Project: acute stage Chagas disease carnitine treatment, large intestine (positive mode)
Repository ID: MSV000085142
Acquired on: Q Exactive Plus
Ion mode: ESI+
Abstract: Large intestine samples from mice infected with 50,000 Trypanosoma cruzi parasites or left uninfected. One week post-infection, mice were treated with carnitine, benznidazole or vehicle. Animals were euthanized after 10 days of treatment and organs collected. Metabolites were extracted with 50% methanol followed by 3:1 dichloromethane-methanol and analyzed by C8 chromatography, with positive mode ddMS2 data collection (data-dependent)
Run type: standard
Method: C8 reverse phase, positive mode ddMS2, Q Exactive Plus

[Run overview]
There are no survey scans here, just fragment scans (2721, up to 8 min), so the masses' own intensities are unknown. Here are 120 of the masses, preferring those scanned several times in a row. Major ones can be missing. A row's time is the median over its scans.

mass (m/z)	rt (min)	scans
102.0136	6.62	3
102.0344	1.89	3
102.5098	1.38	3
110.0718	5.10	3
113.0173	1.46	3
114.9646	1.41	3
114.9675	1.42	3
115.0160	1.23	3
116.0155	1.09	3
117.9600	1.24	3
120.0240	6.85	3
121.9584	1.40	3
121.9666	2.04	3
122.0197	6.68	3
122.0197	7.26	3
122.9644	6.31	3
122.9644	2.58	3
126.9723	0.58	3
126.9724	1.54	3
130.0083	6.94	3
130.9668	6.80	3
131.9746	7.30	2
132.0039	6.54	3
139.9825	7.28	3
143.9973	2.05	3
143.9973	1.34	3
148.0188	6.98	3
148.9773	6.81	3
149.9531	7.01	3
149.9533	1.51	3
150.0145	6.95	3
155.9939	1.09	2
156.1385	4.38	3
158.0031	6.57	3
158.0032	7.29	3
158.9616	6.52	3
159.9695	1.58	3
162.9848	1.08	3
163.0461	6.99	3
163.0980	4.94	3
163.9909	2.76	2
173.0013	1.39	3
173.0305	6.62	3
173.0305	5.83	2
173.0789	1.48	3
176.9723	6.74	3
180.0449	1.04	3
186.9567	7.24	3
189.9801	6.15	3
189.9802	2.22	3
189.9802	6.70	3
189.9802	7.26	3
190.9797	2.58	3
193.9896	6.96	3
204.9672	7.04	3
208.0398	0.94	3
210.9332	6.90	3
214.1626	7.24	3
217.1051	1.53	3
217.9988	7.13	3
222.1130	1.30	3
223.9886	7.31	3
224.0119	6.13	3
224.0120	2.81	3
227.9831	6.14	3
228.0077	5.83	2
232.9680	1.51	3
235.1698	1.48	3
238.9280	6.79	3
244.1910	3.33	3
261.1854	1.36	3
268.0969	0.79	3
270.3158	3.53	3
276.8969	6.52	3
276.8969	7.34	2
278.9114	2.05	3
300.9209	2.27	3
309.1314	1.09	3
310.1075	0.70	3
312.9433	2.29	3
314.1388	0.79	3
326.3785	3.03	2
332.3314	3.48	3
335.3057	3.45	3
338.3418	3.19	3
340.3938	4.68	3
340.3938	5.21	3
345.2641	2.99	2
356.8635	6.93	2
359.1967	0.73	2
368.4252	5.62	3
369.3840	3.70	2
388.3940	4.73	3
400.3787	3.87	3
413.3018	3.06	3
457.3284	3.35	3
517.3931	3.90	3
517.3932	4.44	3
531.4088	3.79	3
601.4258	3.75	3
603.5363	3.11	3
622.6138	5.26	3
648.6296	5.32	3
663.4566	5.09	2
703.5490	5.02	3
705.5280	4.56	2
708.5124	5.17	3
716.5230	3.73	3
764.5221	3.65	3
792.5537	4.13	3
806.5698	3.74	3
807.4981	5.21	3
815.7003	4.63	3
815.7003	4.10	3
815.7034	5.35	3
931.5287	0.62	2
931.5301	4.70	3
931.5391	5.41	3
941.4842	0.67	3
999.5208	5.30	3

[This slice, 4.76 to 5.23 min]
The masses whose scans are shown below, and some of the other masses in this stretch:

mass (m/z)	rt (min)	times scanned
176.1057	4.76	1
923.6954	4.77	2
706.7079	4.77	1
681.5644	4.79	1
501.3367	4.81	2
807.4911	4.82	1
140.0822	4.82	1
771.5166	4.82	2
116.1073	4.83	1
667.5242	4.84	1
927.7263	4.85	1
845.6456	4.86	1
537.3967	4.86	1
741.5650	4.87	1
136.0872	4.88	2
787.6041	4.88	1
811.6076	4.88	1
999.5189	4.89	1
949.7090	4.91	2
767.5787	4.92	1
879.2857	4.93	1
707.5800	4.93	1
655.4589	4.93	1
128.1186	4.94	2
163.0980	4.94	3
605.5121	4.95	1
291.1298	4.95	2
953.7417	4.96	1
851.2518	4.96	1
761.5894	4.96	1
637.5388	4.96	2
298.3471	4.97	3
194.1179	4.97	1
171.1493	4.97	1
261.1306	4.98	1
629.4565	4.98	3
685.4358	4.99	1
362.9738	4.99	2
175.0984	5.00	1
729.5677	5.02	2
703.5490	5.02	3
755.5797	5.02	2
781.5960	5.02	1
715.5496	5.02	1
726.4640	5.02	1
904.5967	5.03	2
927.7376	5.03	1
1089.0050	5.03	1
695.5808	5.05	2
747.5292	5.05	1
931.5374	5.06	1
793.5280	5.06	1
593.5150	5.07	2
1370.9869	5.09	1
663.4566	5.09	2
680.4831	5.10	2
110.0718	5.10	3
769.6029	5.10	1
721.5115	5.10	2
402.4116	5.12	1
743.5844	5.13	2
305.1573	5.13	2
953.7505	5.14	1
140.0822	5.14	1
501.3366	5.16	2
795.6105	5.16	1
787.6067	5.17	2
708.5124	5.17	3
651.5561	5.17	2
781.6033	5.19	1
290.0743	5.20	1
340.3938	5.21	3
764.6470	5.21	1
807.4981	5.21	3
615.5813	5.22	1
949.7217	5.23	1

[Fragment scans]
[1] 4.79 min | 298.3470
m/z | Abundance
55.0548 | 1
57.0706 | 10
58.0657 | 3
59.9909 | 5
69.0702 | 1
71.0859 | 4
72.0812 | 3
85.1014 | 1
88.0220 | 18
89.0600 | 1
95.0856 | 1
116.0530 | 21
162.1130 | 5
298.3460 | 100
Best ion formula, uncertain: C20H44N+. This spectrum alone may not be enough to confirm it.

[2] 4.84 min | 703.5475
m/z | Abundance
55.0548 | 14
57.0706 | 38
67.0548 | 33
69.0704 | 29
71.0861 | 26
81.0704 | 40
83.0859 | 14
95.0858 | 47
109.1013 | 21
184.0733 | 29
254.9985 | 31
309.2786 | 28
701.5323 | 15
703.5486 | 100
Best ion formula, uncertain: C39H77NO7P+. What was isolated is the M+1 isotope of that ion.

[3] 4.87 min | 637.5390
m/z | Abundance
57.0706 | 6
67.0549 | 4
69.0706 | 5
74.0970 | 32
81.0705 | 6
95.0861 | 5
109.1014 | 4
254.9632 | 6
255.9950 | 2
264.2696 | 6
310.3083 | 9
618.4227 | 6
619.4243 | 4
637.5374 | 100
Fragments with one fitting formula: 109.1014 C8H13+, 95.0861 C7H11+, 81.0705 C6H9+, 74.0970 C4H12N+, 69.0706 C5H9+, 67.0549 C5H7+, 57.0706 C4H9+. No formula scored well. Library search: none.

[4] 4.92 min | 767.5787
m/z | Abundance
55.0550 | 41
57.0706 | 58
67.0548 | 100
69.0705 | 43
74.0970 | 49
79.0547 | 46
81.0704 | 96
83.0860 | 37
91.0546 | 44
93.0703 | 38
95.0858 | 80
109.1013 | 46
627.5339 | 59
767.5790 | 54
Fragments with one fitting formula: 109.1013 C8H13+, 95.0858 C7H11+, 93.0703 C7H9+, 91.0546 C7H7+, 83.0860 C6H11+, 81.0704 C6H9+, 79.0547 C6H7+, 74.0970 C4H12N+, 69.0705 C5H9+, 67.0548 C5H7+, 57.0706 C4H9+, 55.0550 C4H7+. Commonly read as 91.0546 (benzyl or tropylium), though other structures fit. No formula scored well. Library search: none.

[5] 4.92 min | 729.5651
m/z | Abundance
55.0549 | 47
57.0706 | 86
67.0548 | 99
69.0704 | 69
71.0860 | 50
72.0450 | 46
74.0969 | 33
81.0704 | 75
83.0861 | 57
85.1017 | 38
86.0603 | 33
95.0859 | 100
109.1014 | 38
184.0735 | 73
Fragments with one fitting formula: 109.1014 C8H13+, 95.0859 C7H11+, 86.0603 C4H8NO+, 85.1017 C6H13+, 83.0861 C6H11+, 81.0704 C6H9+, 74.0969 C4H12N+, 72.0450 C3H6NO+, 71.0860 C5H11+, 69.0704 C5H9+, 67.0548 C5H7+, 57.0706 C4H9+, 55.0549 C4H7+. Candidate ion formulas, none certain: C40H77N2O9+ 0.12. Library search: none.

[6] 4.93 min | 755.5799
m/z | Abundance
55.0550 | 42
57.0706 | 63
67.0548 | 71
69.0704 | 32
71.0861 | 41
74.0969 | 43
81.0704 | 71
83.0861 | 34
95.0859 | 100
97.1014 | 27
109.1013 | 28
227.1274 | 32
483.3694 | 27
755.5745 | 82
Fragments with one fitting formula: 109.1013 C8H13+, 97.1014 C7H13+, 95.0859 C7H11+, 83.0861 C6H11+, 81.0704 C6H9+, 74.0969 C4H12N+, 71.0861 C5H11+, 69.0704 C5H9+, 67.0548 C5H7+, 57.0706 C4H9+, 55.0550 C4H7+. Candidate ion formulas, none certain: C42H79N2O9+ 0.24. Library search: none.

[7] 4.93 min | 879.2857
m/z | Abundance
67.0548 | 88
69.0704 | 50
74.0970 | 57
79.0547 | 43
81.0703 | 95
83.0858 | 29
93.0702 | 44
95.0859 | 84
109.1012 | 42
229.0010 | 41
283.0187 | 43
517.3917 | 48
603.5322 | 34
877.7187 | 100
Fragments with one fitting formula: 109.1012 C8H13+, 95.0859 C7H11+, 93.0702 C7H9+, 83.0858 C6H11+, 81.0703 C6H9+, 79.0547 C6H7+, 74.0970 C4H12N+, 69.0704 C5H9+, 67.0548 C5H7+. No formula scored well. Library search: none.

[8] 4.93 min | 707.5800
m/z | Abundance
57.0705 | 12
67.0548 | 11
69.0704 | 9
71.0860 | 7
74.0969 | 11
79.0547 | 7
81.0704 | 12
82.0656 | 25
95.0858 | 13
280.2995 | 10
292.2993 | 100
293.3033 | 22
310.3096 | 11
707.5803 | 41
Fragments with one fitting formula: 95.0858 C7H11+, 82.0656 C5H8N+, 81.0704 C6H9+, 79.0547 C6H7+, 74.0969 C4H12N+, 71.0860 C5H11+, 69.0704 C5H9+, 67.0548 C5H7+, 57.0705 C4H9+. No formula scored well. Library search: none.

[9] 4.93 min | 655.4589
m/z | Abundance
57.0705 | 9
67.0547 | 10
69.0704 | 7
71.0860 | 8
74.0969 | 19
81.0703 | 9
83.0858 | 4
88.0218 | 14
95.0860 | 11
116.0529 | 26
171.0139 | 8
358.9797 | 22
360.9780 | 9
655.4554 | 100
Fragments with one fitting formula: 95.0860 C7H11+, 83.0858 C6H11+, 81.0703 C6H9+, 74.0969 C4H12N+, 71.0860 C5H11+, 69.0704 C5H9+, 67.0547 C5H7+, 57.0705 C4H9+. No formula scored well. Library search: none.

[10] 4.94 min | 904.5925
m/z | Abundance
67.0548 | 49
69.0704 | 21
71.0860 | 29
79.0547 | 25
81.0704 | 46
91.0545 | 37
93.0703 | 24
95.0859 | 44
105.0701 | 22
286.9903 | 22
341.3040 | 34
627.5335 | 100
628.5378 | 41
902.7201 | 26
Best ion formula, uncertain: C47H87NO13P+.
Assigned peaks: 627.5335 C41H71O4+ | 105.0701 C8H9+ | 95.0859 C7H11+ | 93.0703 C7H9+ | 91.0545 C7H7+ | 81.0704 C6H9+ | 79.0547 C6H7+ | 71.0860 C5H11+ | 69.0704 C5H9+ | 67.0548 C5H7+

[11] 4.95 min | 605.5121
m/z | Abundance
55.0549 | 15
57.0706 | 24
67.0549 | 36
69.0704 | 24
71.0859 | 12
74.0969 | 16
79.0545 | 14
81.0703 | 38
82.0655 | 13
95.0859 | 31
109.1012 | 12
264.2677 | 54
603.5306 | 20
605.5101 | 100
Fragments with one fitting formula: 109.1012 C8H13+, 95.0859 C7H11+, 82.0655 C5H8N+, 81.0703 C6H9+, 79.0545 C6H7+, 74.0969 C4H12N+, 71.0859 C5H11+, 69.0704 C5H9+, 67.0549 C5H7+, 57.0706 C4H9+, 55.0549 C4H7+. No formula scored well. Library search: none.

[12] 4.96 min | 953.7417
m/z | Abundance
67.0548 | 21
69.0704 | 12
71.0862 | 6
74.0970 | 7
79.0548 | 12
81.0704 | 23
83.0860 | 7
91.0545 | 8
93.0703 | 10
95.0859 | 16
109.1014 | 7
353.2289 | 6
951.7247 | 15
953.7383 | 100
Best ion formula, uncertain: C57H102NaO9+. This ion alone may not settle the call.
Assigned peaks: 953.7383 C57H102NaO9+ (precursor) | 109.1014 C8H13+ | 95.0859 C7H11+ | 93.0703 C7H9+ | 91.0545 C7H7+ | 83.0860 C6H11+ | 81.0704 C6H9+ | 79.0548 C6H7+ | 71.0862 C5H11+ | 69.0704 C5H9+ | 67.0548 C5H7+

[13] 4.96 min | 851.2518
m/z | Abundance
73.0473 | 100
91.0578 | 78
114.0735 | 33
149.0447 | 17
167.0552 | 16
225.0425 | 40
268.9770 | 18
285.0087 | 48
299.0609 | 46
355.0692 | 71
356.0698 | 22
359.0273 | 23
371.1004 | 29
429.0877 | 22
No formula scored well. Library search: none.

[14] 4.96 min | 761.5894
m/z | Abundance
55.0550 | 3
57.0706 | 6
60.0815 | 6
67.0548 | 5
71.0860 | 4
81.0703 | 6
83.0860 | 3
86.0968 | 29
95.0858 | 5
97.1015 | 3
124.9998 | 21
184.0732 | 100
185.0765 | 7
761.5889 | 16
Best ion formula, uncertain: C42H83NO8P+. What was isolated is the M+1 isotope of that ion.

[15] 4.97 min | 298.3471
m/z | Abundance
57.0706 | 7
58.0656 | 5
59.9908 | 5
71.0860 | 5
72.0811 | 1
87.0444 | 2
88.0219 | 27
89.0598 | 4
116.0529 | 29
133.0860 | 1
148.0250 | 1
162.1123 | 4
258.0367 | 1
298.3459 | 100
Best ion formula, uncertain: C20H44N+. This spectrum alone may not be enough to confirm it.

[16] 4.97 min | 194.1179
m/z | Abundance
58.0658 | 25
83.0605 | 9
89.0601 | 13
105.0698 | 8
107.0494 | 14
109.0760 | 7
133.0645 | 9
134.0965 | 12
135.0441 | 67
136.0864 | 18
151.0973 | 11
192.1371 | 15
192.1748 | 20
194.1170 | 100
Likely formula C11H15NO2 ([M+H]+, ion C11H16NO2+).
Assigned peaks: 194.1170 C11H16NO2+ (precursor) | 135.0441 C8H7O2+ (loss of C3H9N) | 134.0965 C9H12N+ (loss of C2H4O2) | 133.0645 C9H9O+ (loss of C2H7NO) | 107.0494 C7H7O+ (loss of C4H9NO) | 105.0698 C8H9+ (loss of C3H7NO2) | 58.0658 C3H8N+ (loss of C8H8O2)

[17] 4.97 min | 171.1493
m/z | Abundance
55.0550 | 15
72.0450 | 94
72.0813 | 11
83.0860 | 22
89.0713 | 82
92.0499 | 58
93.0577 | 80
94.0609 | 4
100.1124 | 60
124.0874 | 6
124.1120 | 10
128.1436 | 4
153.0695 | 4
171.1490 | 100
Likely formula C9H18N2O ([M+H]+, ion C9H19N2O+).
Assigned peaks: 171.1490 C9H19N2O+ (precursor) | 128.1436 C8H18N+ (loss of HNCO) | 124.1120 C8H14N+ (loss of CH5NO) | 100.1124 C6H14N+ (loss of C3H5NO) | 93.0577 C6H7N+• | 92.0499 C6H6N+ | 89.0713 C3H9N2O+ (loss of C6H10) | 83.0860 C6H11+ (loss of C3H8N2O) | 72.0813 C4H10N+ (loss of C5H9NO) | 72.0450 C3H6NO+ (loss of C6H13N) | 55.0550 C4H7+ (loss of C5H12N2O)

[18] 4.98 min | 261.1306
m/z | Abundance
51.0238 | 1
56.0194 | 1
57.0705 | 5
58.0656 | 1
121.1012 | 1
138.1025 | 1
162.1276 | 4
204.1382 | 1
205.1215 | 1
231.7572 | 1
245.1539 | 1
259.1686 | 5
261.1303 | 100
Fragments with one fitting formula: 138.1025 C7H12N3+, 121.1012 C9H13+, 58.0656 C3H8N+, 57.0705 C4H9+. No formula scored well. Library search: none.

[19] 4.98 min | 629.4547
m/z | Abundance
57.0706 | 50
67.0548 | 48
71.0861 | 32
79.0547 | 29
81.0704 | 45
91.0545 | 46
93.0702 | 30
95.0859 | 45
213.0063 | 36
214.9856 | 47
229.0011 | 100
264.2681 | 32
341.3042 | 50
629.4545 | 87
Fragments with one fitting formula: 95.0859 C7H11+, 93.0702 C7H9+, 91.0545 C7H7+, 81.0704 C6H9+, 79.0547 C6H7+, 71.0861 C5H11+, 67.0548 C5H7+, 57.0706 C4H9+. Commonly read as 91.0545 (benzyl or tropylium), though other structures fit. No formula scored well. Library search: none.

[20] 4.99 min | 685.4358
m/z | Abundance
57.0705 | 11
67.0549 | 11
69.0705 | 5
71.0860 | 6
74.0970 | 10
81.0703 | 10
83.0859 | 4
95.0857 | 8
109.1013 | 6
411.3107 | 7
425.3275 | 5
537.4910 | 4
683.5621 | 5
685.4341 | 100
[M+Na]+ of C42H63O4P, probably Tris(2,4-di-tert-butylphenyl)phosphate, CC(C)(C)c1ccc(OP(=O)(Oc2ccc(C(C)(C)C)cc2C(C)(C)C)Oc2ccc(C(C)(C)C)cc2C(C)(C)C)c(C(C)(C)C)c1. Class: Organic phosphoric acids and derivatives. This ion alone may not settle the call.
Assigned peaks: 685.4341 C42H63NaO4P+ (precursor) | 109.1013 C8H13+ | 95.0857 C7H11+ | 83.0859 C6H11+ | 81.0703 C6H9+ | 71.0860 C5H11+ | 69.0705 C5H9+ | 67.0549 C5H7+ | 57.0705 C4H9+ (piece *C(C)(C)C)

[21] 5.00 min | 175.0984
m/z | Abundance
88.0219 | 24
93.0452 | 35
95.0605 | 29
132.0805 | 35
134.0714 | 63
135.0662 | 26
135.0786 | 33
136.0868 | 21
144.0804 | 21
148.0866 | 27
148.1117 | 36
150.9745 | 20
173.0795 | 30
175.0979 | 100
Composition C9H11N4+; not identified further. A better scan would help confirm this.
Assigned peaks: 175.0979 C9H11N4+ (precursor) | 148.0866 C8H10N3+ (loss of HCN) | 136.0868 C7H10N3+ (loss of C2HN) | 135.0786 C7H9N3+• | 135.0662 C6H7N4+ (loss of C3H4) | 134.0714 C7H8N3+ (loss of C2H3N) | 95.0605 C5H7N2+ (loss of C4H4N2) | 93.0452 C5H5N2+ (loss of C4H6N2)

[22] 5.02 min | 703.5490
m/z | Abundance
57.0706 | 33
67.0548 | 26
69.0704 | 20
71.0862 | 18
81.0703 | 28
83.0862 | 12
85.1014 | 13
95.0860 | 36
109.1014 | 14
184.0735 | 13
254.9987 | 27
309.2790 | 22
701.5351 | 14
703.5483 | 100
Fragments with one fitting formula: 109.1014 C8H13+, 95.0860 C7H11+, 85.1014 C6H13+, 83.0862 C6H11+, 81.0703 C6H9+, 71.0862 C5H11+, 69.0704 C5H9+, 67.0548 C5H7+, 57.0706 C4H9+. No formula scored well. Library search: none.

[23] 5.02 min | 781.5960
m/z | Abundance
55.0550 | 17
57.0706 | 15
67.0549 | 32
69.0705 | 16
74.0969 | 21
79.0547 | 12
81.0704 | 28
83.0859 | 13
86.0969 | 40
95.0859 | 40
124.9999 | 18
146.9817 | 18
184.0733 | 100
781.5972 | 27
Fragments with one fitting formula: 95.0859 C7H11+, 86.0969 C5H12N+, 83.0859 C6H11+, 81.0704 C6H9+, 79.0547 C6H7+, 74.0969 C4H12N+, 69.0705 C5H9+, 67.0549 C5H7+, 57.0706 C4H9+, 55.0550 C4H7+. No formula scored well. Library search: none.

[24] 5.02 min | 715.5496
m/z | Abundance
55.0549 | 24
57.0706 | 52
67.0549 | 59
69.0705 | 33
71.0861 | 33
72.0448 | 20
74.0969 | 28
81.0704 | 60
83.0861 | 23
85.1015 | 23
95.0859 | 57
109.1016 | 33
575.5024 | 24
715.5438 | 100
Fragments with one fitting formula: 109.1016 C8H13+, 95.0859 C7H11+, 85.1015 C6H13+, 83.0861 C6H11+, 81.0704 C6H9+, 74.0969 C4H12N+, 72.0448 C3H6NO+, 71.0861 C5H11+, 69.0705 C5H9+, 67.0549 C5H7+, 57.0706 C4H9+, 55.0549 C4H7+. Candidate ion formulas, none certain: C39H75N2O9+ 0.09. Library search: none.

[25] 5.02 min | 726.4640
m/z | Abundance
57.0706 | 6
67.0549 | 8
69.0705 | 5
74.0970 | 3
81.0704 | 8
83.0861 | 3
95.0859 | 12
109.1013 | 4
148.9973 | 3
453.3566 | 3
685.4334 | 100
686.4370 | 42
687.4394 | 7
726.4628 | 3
Fragments with one fitting formula: 95.0859 C7H11+, 81.0704 C6H9+, 69.0705 C5H9+, 67.0549 C5H7+, 57.0706 C4H9+. No formula scored well. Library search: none.

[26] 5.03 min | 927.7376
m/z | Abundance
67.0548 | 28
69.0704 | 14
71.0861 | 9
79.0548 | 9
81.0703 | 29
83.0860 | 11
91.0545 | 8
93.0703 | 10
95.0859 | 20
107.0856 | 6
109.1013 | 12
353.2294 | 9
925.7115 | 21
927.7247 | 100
Best ion formula, uncertain: C59H100NaO6+.
Assigned peaks: 353.2294 C18H34NaO5+ | 109.1013 C8H13+ | 107.0856 C8H11+ | 95.0859 C7H11+ | 93.0703 C7H9+ | 91.0545 C7H7+ | 83.0860 C6H11+ | 81.0703 C6H9+ | 79.0548 C6H7+ | 71.0861 C5H11+ | 69.0704 C5H9+ | 67.0548 C5H7+

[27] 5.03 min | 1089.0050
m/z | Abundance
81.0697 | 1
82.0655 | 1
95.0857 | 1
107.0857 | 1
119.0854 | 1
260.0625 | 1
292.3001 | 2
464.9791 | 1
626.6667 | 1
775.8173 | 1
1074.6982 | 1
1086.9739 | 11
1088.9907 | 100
Fragments with one fitting formula: 107.0857 C8H11+, 95.0857 C7H11+, 81.0697 C6H9+. No formula scored well. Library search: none.

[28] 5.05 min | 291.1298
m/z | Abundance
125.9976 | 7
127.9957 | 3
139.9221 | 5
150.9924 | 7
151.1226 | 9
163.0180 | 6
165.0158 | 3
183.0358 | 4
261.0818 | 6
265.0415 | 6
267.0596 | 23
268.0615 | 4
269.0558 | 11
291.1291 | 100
Composition C20H20P+; not identified further.

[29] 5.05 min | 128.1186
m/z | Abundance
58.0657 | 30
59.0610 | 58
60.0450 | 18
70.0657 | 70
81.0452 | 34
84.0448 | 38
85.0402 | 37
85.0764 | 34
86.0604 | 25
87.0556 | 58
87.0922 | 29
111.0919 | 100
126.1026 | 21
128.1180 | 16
Composition C6H14N3+; not identified further. A better scan would help confirm this.
Assigned peaks: 128.1180 C6H14N3+ (precursor) | 111.0919 C6H11N2+ (loss of NH3) | 87.0922 C4H11N2+ (loss of C2H3N) | 85.0764 C4H9N2+ (loss of C2H5N) | 70.0657 C4H8N+ (loss of C2H6N2) | 59.0610 C2H7N2+ (loss of C4H7N) | 58.0657 C3H8N+ (loss of C3H6N2)

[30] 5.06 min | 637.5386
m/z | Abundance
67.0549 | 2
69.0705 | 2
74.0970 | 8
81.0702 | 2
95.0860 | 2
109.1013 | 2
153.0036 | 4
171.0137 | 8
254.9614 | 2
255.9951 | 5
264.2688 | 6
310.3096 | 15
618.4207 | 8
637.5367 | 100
Fragments with one fitting formula: 109.1013 C8H13+, 95.0860 C7H11+, 81.0702 C6H9+, 74.0970 C4H12N+, 69.0705 C5H9+, 67.0549 C5H7+. No formula scored well. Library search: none.

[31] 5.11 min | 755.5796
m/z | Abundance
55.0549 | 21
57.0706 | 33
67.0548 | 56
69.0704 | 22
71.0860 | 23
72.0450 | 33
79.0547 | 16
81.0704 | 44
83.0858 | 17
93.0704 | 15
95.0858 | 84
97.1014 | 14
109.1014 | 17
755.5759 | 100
Fragments with one fitting formula: 109.1014 C8H13+, 97.1014 C7H13+, 95.0858 C7H11+, 93.0704 C7H9+, 83.0858 C6H11+, 81.0704 C6H9+, 79.0547 C6H7+, 72.0450 C3H6NO+, 71.0860 C5H11+, 69.0704 C5H9+, 67.0548 C5H7+, 57.0706 C4H9+, 55.0549 C4H7+. Candidate ion formulas, none certain: C42H79N2O9+ 0.45. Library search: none.

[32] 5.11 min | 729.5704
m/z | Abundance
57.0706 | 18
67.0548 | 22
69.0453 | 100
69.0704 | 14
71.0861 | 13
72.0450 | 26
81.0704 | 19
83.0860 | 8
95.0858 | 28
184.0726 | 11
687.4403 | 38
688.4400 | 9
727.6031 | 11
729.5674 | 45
Fragments with one fitting formula: 95.0858 C7H11+, 83.0860 C6H11+, 81.0704 C6H9+, 72.0450 C3H6NO+, 71.0861 C5H11+, 69.0704 C5H9+, 69.0453 C3H5N2+, 67.0548 C5H7+, 57.0706 C4H9+. No formula scored well. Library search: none.

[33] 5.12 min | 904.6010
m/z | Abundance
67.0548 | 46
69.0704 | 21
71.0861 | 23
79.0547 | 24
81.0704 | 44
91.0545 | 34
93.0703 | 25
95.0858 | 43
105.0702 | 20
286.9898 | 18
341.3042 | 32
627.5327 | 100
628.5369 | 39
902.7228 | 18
Fragments with one fitting formula: 105.0702 C8H9+, 95.0858 C7H11+, 93.0703 C7H9+, 91.0545 C7H7+, 81.0704 C6H9+, 79.0547 C6H7+, 71.0861 C5H11+, 69.0704 C5H9+, 67.0548 C5H7+. Commonly read as 91.0545 (benzyl or tropylium), though other structures fit. No formula scored well. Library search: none.

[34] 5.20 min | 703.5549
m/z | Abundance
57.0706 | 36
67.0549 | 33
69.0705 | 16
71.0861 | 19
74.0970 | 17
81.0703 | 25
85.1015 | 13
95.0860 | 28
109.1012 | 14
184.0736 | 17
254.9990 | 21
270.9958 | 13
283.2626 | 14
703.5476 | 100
Fragments with one fitting formula: 109.1012 C8H13+, 95.0860 C7H11+, 85.1015 C6H13+, 81.0703 C6H9+, 74.0970 C4H12N+, 71.0861 C5H11+, 69.0705 C5H9+, 67.0549 C5H7+, 57.0706 C4H9+. No formula scored well. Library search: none.

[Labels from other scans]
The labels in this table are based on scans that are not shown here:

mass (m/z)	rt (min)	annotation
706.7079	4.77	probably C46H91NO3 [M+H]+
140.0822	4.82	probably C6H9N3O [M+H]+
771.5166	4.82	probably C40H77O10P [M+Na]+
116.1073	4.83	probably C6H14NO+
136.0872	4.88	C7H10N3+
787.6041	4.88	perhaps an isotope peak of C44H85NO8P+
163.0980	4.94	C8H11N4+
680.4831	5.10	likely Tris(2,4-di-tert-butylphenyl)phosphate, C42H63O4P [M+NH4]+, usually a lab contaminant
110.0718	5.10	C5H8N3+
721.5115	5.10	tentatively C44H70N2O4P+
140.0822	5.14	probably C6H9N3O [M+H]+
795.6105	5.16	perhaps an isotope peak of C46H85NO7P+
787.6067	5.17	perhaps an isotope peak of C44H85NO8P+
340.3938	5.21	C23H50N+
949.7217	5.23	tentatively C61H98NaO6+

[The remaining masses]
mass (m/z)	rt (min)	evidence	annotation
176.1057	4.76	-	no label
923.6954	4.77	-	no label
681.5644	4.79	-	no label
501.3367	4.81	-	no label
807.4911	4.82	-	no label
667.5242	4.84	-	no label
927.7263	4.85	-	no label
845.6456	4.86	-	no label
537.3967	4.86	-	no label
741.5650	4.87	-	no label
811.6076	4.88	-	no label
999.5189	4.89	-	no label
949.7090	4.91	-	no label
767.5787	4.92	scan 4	no label
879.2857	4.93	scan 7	no label
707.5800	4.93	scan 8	no label
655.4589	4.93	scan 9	no label
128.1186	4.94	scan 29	probably C6H14N3+
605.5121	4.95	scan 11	no label
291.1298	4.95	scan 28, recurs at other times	probably C20H20P+ (perhaps background, or a peak's tail)
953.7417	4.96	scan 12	tentatively C57H102NaO9+
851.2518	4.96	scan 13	no label
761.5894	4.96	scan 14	perhaps an isotope peak of C42H83NO8P+
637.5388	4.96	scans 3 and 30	no label
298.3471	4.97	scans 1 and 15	tentatively C20H44N+
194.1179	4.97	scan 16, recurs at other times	probably C11H15NO2 [M+H]+ (perhaps background, or a peak's tail)
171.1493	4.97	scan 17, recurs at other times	probably C9H18N2O [M+H]+ (perhaps background, or a peak's tail)
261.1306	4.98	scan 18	no label
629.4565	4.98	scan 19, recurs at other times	no label (perhaps background, or a peak's tail)
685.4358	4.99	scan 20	likely Tris(2,4-di-tert-butylphenyl)phosphate, C42H63O4P [M+Na]+, usually a lab contaminant
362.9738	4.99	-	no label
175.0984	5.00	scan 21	probably C9H11N4+
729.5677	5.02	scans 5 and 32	no label
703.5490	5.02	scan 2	perhaps an isotope peak of C39H77NO7P+
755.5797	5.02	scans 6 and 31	no label
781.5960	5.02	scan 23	no label
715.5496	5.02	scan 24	no label
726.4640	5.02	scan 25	no label
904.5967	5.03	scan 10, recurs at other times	tentatively C47H87NO13P+ (perhaps background, or a peak's tail)
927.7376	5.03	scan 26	tentatively C59H100NaO6+
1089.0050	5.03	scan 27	no label
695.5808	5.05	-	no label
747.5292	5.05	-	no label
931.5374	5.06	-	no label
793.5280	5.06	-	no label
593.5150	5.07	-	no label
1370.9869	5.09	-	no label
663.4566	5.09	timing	probably [M+H]+ of the molecule that gives 680.4831 (likely Tris(2,4-di-tert-butylphenyl)phosphate), usually a lab contaminant
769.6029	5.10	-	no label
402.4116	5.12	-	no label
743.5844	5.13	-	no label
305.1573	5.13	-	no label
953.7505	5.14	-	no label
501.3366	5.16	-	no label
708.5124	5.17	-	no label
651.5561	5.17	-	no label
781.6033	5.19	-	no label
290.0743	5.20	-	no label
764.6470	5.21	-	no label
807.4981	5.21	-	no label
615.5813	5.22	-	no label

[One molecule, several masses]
- At 5.10 min, 2 masses probably come from one molecule, likely Tris(2,4-di-tert-butylphenyl)phosphate (C42H63O4P), usually a lab contaminant: 680.4831 [M+NH4]+ and 663.4566 [M+H]+.